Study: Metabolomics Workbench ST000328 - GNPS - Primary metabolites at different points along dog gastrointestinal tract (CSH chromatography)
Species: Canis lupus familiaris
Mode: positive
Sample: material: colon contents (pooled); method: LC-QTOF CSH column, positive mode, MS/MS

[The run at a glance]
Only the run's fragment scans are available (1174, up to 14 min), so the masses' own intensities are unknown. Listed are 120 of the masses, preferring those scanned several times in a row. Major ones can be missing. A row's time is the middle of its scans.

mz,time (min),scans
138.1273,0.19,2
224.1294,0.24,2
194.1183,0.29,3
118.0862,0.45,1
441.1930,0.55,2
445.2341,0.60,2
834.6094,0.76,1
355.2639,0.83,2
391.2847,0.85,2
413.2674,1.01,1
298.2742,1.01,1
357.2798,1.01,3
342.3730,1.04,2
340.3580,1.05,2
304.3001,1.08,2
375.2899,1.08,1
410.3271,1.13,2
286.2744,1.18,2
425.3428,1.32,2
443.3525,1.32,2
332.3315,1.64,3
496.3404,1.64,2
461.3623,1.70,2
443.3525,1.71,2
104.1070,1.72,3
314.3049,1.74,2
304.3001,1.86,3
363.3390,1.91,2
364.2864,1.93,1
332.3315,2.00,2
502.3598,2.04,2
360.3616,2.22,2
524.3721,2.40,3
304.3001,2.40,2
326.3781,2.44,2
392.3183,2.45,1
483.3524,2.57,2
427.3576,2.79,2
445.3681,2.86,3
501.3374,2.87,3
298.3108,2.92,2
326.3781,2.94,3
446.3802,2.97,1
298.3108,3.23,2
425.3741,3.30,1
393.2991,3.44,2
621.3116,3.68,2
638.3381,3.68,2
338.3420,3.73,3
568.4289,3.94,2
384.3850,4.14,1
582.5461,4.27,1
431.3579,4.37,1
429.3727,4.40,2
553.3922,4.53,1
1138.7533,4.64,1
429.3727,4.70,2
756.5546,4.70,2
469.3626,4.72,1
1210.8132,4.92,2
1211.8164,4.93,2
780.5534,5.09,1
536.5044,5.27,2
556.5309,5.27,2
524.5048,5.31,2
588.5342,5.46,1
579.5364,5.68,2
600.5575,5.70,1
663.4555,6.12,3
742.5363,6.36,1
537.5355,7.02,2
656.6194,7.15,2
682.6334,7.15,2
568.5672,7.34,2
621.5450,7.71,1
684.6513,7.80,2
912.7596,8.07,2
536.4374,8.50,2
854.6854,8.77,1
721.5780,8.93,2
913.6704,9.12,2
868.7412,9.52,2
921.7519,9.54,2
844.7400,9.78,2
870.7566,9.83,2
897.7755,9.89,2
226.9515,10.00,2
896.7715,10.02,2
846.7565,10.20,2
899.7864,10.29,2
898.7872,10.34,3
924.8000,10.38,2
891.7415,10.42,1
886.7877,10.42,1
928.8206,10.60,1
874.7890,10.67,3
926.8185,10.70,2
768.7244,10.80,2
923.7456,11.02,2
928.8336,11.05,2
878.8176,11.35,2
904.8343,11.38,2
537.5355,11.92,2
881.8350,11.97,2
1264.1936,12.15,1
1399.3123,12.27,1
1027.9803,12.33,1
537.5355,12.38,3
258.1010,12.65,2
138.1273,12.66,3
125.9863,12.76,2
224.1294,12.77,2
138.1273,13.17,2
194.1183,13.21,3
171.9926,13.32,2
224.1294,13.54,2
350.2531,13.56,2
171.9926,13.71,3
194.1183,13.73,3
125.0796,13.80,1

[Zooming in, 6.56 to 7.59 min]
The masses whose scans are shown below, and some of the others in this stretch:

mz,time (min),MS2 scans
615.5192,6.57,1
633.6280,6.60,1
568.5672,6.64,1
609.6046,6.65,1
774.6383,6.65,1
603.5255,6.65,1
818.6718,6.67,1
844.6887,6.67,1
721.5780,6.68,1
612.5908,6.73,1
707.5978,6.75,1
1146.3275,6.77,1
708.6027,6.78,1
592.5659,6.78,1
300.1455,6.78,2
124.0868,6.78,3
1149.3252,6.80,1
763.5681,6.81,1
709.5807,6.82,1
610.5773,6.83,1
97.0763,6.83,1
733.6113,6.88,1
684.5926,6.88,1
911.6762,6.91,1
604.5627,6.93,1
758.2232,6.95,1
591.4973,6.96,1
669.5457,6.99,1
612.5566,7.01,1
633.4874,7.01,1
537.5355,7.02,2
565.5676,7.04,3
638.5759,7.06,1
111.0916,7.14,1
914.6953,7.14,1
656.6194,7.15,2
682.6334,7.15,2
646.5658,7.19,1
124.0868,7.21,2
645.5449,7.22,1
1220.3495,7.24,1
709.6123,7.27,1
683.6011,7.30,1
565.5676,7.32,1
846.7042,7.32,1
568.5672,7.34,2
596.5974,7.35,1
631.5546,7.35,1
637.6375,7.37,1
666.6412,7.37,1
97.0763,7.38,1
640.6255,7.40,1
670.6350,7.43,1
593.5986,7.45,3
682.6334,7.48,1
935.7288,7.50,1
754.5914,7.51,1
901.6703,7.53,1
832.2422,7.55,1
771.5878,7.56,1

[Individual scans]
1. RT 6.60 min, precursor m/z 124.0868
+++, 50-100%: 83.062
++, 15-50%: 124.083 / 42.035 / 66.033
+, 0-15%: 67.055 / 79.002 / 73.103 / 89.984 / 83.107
Best ion formula, uncertain: C6H10N3+. Much of the strong signal is not assigned to this ion.

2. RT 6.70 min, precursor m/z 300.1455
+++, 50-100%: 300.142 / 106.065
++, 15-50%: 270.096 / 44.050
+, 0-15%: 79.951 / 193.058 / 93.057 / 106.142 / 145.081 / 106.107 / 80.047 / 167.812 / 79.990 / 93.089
Low-mass fragments fit 106.065 C7H8N+, 44.050 C2H6N+. Candidate ion formulas, none certain: C14H22NO6+ 0.35.

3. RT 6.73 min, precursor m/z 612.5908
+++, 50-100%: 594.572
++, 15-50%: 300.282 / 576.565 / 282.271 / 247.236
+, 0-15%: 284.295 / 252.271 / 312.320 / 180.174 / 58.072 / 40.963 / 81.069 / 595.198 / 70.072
Best ion formula, uncertain: C38H78NO4+.

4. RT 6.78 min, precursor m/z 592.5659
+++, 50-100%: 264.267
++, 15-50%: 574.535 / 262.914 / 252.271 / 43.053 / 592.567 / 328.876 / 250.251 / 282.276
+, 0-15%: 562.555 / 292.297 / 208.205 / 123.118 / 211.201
[M+H]+ of Cer 18:1;O2/20:1, C38H73NO3 (rule-based lipid annotation). Double-bond positions are not determined.
Peaks: m/z 43.053 C3H7+; m/z 208.205 C14H26N+; m/z 250.251 C17H32N+; m/z 264.267 C18H34N+; m/z 292.297 C20H38N+; m/z 562.555 C37H72NO2+ (loss of CH2O); m/z 592.567 precursor

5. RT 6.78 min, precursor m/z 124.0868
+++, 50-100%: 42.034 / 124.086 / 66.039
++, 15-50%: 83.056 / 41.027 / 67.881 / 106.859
[M+H]+ of C6H9N3; best candidate, uncertain: 3,3'-Iminobispropanenitrile, N#CCCNCCC#N.

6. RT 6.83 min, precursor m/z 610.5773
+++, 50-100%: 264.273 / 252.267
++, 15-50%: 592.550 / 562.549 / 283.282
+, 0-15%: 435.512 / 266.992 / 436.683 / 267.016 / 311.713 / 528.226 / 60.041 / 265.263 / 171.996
Ion formula C38H76NO4+; adduct and structure open. Much of the strong signal is not assigned to this ion.

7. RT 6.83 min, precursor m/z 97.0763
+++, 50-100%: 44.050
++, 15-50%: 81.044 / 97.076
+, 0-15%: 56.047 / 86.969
Likely formula C5H8N2 ([M+H]+, ion C5H9N2+).
Candidates for C5H8N2 [M+H]+, with the chance of each: 3,5-Dimethylpyrazole, Cc1cc(C)[nH]n1 37%; 1,2-Dimethylimidazole, Cc1nccn1C 17%; 1,5-Dimethyl-1H-imidazole, Cc1cncn1C 13%; not listed 33%
Peaks: m/z 44.050 C2H6N+ (loss of C3H3N); m/z 81.044 C4H5N2+ (loss of CH4); m/z 97.076 precursor

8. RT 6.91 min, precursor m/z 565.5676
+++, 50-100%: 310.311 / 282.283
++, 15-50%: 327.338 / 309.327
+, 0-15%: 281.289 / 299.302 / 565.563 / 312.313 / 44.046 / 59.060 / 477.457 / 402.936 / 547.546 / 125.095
Best ion formula, uncertain: C36H73N2O2+. This spectrum alone may not be enough to confirm it.
Candidates for C36H72N2O2 [M+H]+, with the chance of each: N-[2-(hexadecanoylamino)ethyl]octadecanamide, CCCCCCCCCCCCCCCCCC(=O)NCCNC(=O)CCCCCCCCCCCCCCC 11%; CCCCCCCCCCCCCCCC(=O)NCCN(CC)C(=O)CCCCCCCCCCCCCCC (in silico) 5%; not listed 84%
Peaks: m/z 59.060 C2H7N2+; m/z 125.095 C8H13O+; m/z 309.327 C20H41N2+; m/z 310.311 C20H40NO+; m/z 327.338 C20H43N2O+; m/z 565.563 precursor

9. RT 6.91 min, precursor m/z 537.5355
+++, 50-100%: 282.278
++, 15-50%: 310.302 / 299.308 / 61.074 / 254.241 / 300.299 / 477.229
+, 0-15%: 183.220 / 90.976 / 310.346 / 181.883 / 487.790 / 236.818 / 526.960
Likely formula C34H68N2O2 ([M+H]+, ion C34H69N2O2+).

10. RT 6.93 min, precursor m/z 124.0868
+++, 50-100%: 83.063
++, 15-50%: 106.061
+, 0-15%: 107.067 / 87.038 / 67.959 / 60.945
Best ion formula, uncertain: C6H10N3+. This scan alone may not settle the call. Much of the strong signal is not assigned to this ion.

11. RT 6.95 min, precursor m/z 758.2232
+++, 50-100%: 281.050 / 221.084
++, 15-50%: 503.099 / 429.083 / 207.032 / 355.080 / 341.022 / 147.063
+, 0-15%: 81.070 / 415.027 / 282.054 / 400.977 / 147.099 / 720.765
Low-mass fragments fit 81.070 C6H9+.

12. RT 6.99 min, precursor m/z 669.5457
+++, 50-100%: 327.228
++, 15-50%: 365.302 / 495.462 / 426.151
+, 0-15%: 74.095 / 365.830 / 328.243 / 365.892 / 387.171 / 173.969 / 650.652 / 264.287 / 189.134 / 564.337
Best ion formula, uncertain: C43H73O5+. Much of the strong signal is not assigned to this ion.

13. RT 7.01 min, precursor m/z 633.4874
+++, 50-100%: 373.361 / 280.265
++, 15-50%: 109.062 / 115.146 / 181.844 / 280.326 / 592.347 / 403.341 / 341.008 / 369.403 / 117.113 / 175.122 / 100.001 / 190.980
Best ion formula, uncertain: C37H70KO5+. This ion alone may not settle the call. Much of the strong signal is not assigned to this ion.

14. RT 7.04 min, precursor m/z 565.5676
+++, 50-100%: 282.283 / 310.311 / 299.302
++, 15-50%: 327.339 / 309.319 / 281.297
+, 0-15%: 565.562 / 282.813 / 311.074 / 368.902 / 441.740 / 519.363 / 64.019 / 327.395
Best ion formula, uncertain: C36H73N2O2+. This spectrum alone may not be enough to confirm it. Much of the strong signal is not assigned to this ion.

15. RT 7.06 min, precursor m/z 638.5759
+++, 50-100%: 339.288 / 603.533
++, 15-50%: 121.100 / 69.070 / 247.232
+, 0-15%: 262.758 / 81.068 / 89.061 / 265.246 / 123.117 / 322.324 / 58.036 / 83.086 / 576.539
diacylglycerol; DG 18:1_18:1; C39H72O5; [M+NH4]+.
Peaks: m/z 69.070 C5H9+; m/z 83.086 C6H11+; m/z 121.100 C9H13+; m/z 123.117 C9H15+; m/z 339.288 C21H39O3+; m/z 603.533 C39H71O4+ (loss of H2O + NH3)

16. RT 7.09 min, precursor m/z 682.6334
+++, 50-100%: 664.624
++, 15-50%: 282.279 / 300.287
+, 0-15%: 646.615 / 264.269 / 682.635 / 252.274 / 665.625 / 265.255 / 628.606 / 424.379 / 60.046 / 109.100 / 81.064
A weak lead: Cer 42:1;O4, C42H83NO5, [M+H]+. This scan alone may not settle the call.
Peaks: m/z 264.269 C18H34N+; m/z 282.279 C18H36NO+; m/z 646.615 C42H80NO3+ (loss of 2 H2O); m/z 664.624 C42H82NO4+ (loss of H2O); m/z 682.635 precursor

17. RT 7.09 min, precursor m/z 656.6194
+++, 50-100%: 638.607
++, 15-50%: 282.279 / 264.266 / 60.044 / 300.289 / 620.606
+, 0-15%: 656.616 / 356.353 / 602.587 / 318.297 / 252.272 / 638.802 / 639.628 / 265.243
Likely formula C40H81NO5 ([M+H]+, ion C40H82NO5+). Class: Sphingolipids.
Peaks: m/z 60.044 C2H6NO+; m/z 282.279 C18H36NO+; m/z 300.289 C18H38NO2+; m/z 356.353 C22H46NO2+; m/z 602.587 C40H76NO2+ (loss of 3 H2O); m/z 638.607 C40H80NO4+ (loss of H2O); m/z 656.616 precursor

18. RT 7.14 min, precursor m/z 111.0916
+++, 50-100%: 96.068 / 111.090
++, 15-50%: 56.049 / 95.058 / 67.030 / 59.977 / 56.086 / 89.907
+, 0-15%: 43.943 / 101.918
Low-mass fragments fit 67.030 C3H3N2+, 56.049 C3H6N+.

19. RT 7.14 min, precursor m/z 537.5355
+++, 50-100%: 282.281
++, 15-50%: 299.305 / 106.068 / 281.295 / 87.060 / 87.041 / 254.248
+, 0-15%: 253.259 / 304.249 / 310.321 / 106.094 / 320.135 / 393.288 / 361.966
Likely formula C34H68N2O2 ([M+H]+, ion C34H69N2O2+).

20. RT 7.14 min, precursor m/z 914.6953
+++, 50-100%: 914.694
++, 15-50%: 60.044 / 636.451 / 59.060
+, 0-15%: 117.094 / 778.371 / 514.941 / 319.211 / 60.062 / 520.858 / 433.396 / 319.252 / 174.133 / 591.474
Best ion formula, uncertain: C49H97NNaO12+. This ion alone may not settle the call.

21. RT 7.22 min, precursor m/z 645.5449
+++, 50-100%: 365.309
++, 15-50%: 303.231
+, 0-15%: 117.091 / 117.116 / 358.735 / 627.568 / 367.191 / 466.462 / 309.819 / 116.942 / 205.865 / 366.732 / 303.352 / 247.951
Best ion formula, uncertain: C41H73O5+.

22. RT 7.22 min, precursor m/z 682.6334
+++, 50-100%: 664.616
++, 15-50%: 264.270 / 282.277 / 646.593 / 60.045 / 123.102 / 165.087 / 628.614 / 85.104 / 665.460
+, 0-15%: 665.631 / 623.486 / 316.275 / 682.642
Best ion formula, uncertain: C42H84NO5+.

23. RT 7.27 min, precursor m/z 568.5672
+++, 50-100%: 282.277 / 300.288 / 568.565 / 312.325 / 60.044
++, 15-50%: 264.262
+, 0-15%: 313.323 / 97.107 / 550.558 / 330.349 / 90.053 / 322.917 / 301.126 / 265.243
Best ion formula, uncertain: C36H74NO3+.
Peaks: m/z 60.044 C2H6NO+; m/z 282.277 C18H36NO+; m/z 300.288 C18H38NO2+; m/z 312.325 C20H42NO+; m/z 550.558 C36H72NO2+ (loss of H2O); m/z 568.565 precursor

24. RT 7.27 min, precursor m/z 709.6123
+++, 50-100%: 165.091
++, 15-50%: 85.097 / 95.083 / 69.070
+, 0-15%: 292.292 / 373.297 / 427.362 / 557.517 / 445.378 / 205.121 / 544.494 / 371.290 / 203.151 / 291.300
Best ion formula, uncertain: C47H81O4+.
Peaks: m/z 69.070 C5H9+; m/z 165.091 C10H13O2+; m/z 205.121 C13H17O2+

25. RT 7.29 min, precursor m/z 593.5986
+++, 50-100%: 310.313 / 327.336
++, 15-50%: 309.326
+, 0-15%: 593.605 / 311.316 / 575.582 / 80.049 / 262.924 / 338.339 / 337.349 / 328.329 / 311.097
Best ion formula, uncertain: C38H77N2O2+. This spectrum alone may not be enough to confirm it.
Candidates for C38H76N2O2 [M+H]+, with the chance of each: CCCCCCCCCCCCCCCCCC(=O)NCCNC(=O)CCCCCCCCCCCCCCCCC 41%; not listed 59%
Peaks: m/z 80.049 C5H6N+; m/z 309.326 C20H41N2+; m/z 327.336 C20H43N2O+; m/z 575.582 C38H75N2O+ (loss of H2O)

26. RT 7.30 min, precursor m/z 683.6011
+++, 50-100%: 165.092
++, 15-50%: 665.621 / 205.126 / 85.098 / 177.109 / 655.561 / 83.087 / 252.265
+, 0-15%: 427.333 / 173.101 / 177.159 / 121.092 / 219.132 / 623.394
Best ion formula, uncertain: C45H79O4+. Much of the strong signal is not assigned to this ion.

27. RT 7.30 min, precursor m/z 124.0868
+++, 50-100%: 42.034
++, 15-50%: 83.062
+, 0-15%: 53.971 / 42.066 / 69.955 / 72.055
Ion formula C6H10N3+; adduct and structure open. This scan alone may not settle the call.
Peaks: m/z 42.034 C2H4N+ (loss of C4H6N2)

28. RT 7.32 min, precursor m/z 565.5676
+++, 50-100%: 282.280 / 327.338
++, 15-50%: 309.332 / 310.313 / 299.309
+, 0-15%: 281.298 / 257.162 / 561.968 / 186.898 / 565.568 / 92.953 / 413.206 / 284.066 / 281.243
Best ion formula, uncertain: C36H73N2O2+. This spectrum alone may not be enough to confirm it.
Candidates for C36H72N2O2 [M+H]+, with the chance of each: N-[2-(hexadecanoylamino)ethyl]octadecanamide, CCCCCCCCCCCCCCCCCC(=O)NCCNC(=O)CCCCCCCCCCCCCCC 11%; CCCCCCCCCCCCCCCC(=O)NCCN(CC)C(=O)CCCCCCCCCCCCCCC (in silico) 5%; not listed 84%
Peaks: m/z 282.280 C18H36NO+; m/z 327.338 C20H43N2O+; m/z 565.568 precursor

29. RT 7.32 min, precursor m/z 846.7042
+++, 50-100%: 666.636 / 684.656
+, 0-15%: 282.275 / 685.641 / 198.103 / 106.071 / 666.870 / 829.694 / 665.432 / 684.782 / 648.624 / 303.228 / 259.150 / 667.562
Likely formula C48H95NO10 ([M+H]+, ion C48H96NO10+). Class: Sphingolipids. This scan alone may not settle the call.
Peaks: m/z 648.624 C42H82NO3+; m/z 666.636 C42H84NO4+

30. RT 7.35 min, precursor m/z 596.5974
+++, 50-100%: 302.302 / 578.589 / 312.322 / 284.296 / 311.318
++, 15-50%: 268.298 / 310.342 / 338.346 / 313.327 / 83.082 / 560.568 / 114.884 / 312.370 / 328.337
Ion formula C38H78NO3+; adduct and structure open.

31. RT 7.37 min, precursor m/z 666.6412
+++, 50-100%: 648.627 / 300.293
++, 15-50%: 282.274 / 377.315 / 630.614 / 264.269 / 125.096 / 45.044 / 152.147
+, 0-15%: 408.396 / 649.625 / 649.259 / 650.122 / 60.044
Likely formula C42H83NO4 ([M+H]+, ion C42H84NO4+). Class: Sphingolipids.
Peaks: m/z 60.044 C2H6NO+; m/z 125.096 C8H13O+; m/z 264.269 C18H34N+; m/z 630.614 C42H80NO2+ (loss of 2 H2O); m/z 648.627 C42H82NO3+ (loss of H2O)

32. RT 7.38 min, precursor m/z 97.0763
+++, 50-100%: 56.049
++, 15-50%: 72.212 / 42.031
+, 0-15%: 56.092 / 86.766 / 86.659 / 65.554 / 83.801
Ion formula C5H9N2+; adduct and structure open.
Peaks: m/z 56.049 C3H6N+ (loss of C2H3N)

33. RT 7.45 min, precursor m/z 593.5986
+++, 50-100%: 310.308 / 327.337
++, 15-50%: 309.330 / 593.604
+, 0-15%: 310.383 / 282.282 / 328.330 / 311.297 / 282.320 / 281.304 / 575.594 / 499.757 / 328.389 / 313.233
Likely CCCCCCCCCCCCCCCCCC(=O)NCCNC(=O)CCCCCCCCCCCCCCCCC or a close isomer (C38H76N2O2, [M+H]+). Class: Fatty Acyls. This scan alone may not settle the call.
Peaks: m/z 310.308 C20H40NO+; m/z 327.337 C20H43N2O+

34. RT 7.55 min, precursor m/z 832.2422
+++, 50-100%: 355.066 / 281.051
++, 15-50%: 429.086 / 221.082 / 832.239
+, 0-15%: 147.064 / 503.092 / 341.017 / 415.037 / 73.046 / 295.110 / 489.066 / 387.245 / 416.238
Reads as siloxane background ion.

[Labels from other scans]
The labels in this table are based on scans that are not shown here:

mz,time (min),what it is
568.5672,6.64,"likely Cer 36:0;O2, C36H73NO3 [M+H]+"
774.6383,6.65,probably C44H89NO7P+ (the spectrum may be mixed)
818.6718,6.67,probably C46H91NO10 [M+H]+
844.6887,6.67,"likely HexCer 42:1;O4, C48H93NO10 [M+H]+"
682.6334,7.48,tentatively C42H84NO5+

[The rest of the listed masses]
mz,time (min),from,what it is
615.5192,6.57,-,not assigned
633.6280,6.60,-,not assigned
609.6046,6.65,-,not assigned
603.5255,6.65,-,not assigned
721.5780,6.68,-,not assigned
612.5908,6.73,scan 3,tentatively C38H78NO4+
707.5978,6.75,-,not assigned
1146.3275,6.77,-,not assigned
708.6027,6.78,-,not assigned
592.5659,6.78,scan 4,"Cer 18:1;O2/20:1, C38H73NO3 [M+H]+"
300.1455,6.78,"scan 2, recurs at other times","not assigned (perhaps background, or a peak's tail)"
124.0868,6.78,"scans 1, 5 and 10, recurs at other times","tentatively 3,3'-Iminobispropanenitrile, C6H9N3 [M+H]+ (perhaps background, or a peak's tail)"
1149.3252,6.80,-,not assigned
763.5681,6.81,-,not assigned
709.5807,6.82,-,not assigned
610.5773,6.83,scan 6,probably C38H76NO4+ (the spectrum may be mixed)
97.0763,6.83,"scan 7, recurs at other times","probably C5H8N2 [M+H]+ (perhaps background, or a peak's tail)"
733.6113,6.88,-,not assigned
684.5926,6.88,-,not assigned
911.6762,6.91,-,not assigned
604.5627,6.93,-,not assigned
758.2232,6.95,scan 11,not assigned
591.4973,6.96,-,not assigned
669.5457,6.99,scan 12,tentatively C43H73O5+ (the spectrum may be mixed)
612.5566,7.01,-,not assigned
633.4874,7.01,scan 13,tentatively C37H70KO5+ (the spectrum may be mixed)
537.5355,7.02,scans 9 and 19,probably C34H68N2O2 [M+H]+
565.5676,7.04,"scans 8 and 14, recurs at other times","tentatively C36H73N2O2+ (perhaps background, or a peak's tail)"
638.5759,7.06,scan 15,"DG 18:1_18:1, C39H72O5 [M+NH4]+"
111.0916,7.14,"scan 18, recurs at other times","not assigned (perhaps background, or a peak's tail)"
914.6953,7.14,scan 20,tentatively C49H97NNaO12+
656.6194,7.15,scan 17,probably C40H81NO5 [M+H]+
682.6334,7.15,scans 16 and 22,"tentatively Cer 42:1;O4, C42H83NO5 [M+H]+"
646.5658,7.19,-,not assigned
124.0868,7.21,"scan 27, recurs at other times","probably C6H10N3+ (perhaps background, or a peak's tail)"
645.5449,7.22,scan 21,tentatively C41H73O5+
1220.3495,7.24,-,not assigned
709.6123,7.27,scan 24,tentatively C47H81O4+
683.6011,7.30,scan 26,tentatively C45H79O4+ (the spectrum may be mixed)
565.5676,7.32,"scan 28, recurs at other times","tentatively C36H73N2O2+ (perhaps background, or a peak's tail)"
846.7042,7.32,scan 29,probably C48H95NO10 [M+H]+
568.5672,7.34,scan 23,tentatively C36H74NO3+
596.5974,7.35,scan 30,probably C38H78NO3+
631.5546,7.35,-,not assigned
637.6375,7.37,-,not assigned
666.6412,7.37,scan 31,probably C42H83NO4 [M+H]+
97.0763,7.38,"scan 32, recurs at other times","C5H9N2+ (perhaps background, or a peak's tail)"
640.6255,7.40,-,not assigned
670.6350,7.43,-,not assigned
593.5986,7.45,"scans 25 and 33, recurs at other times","likely CCCCCCCCCCCCCCCCCC(=O)NCCNC(=O)CCCCCCCCCCCCCCCCC or an isomer, C38H76N2O2 [M+H]+, usually a lab contaminant (perhaps background, or a peak's tail)"
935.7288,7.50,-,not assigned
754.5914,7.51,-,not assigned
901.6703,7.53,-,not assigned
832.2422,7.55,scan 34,probably a siloxane background ion
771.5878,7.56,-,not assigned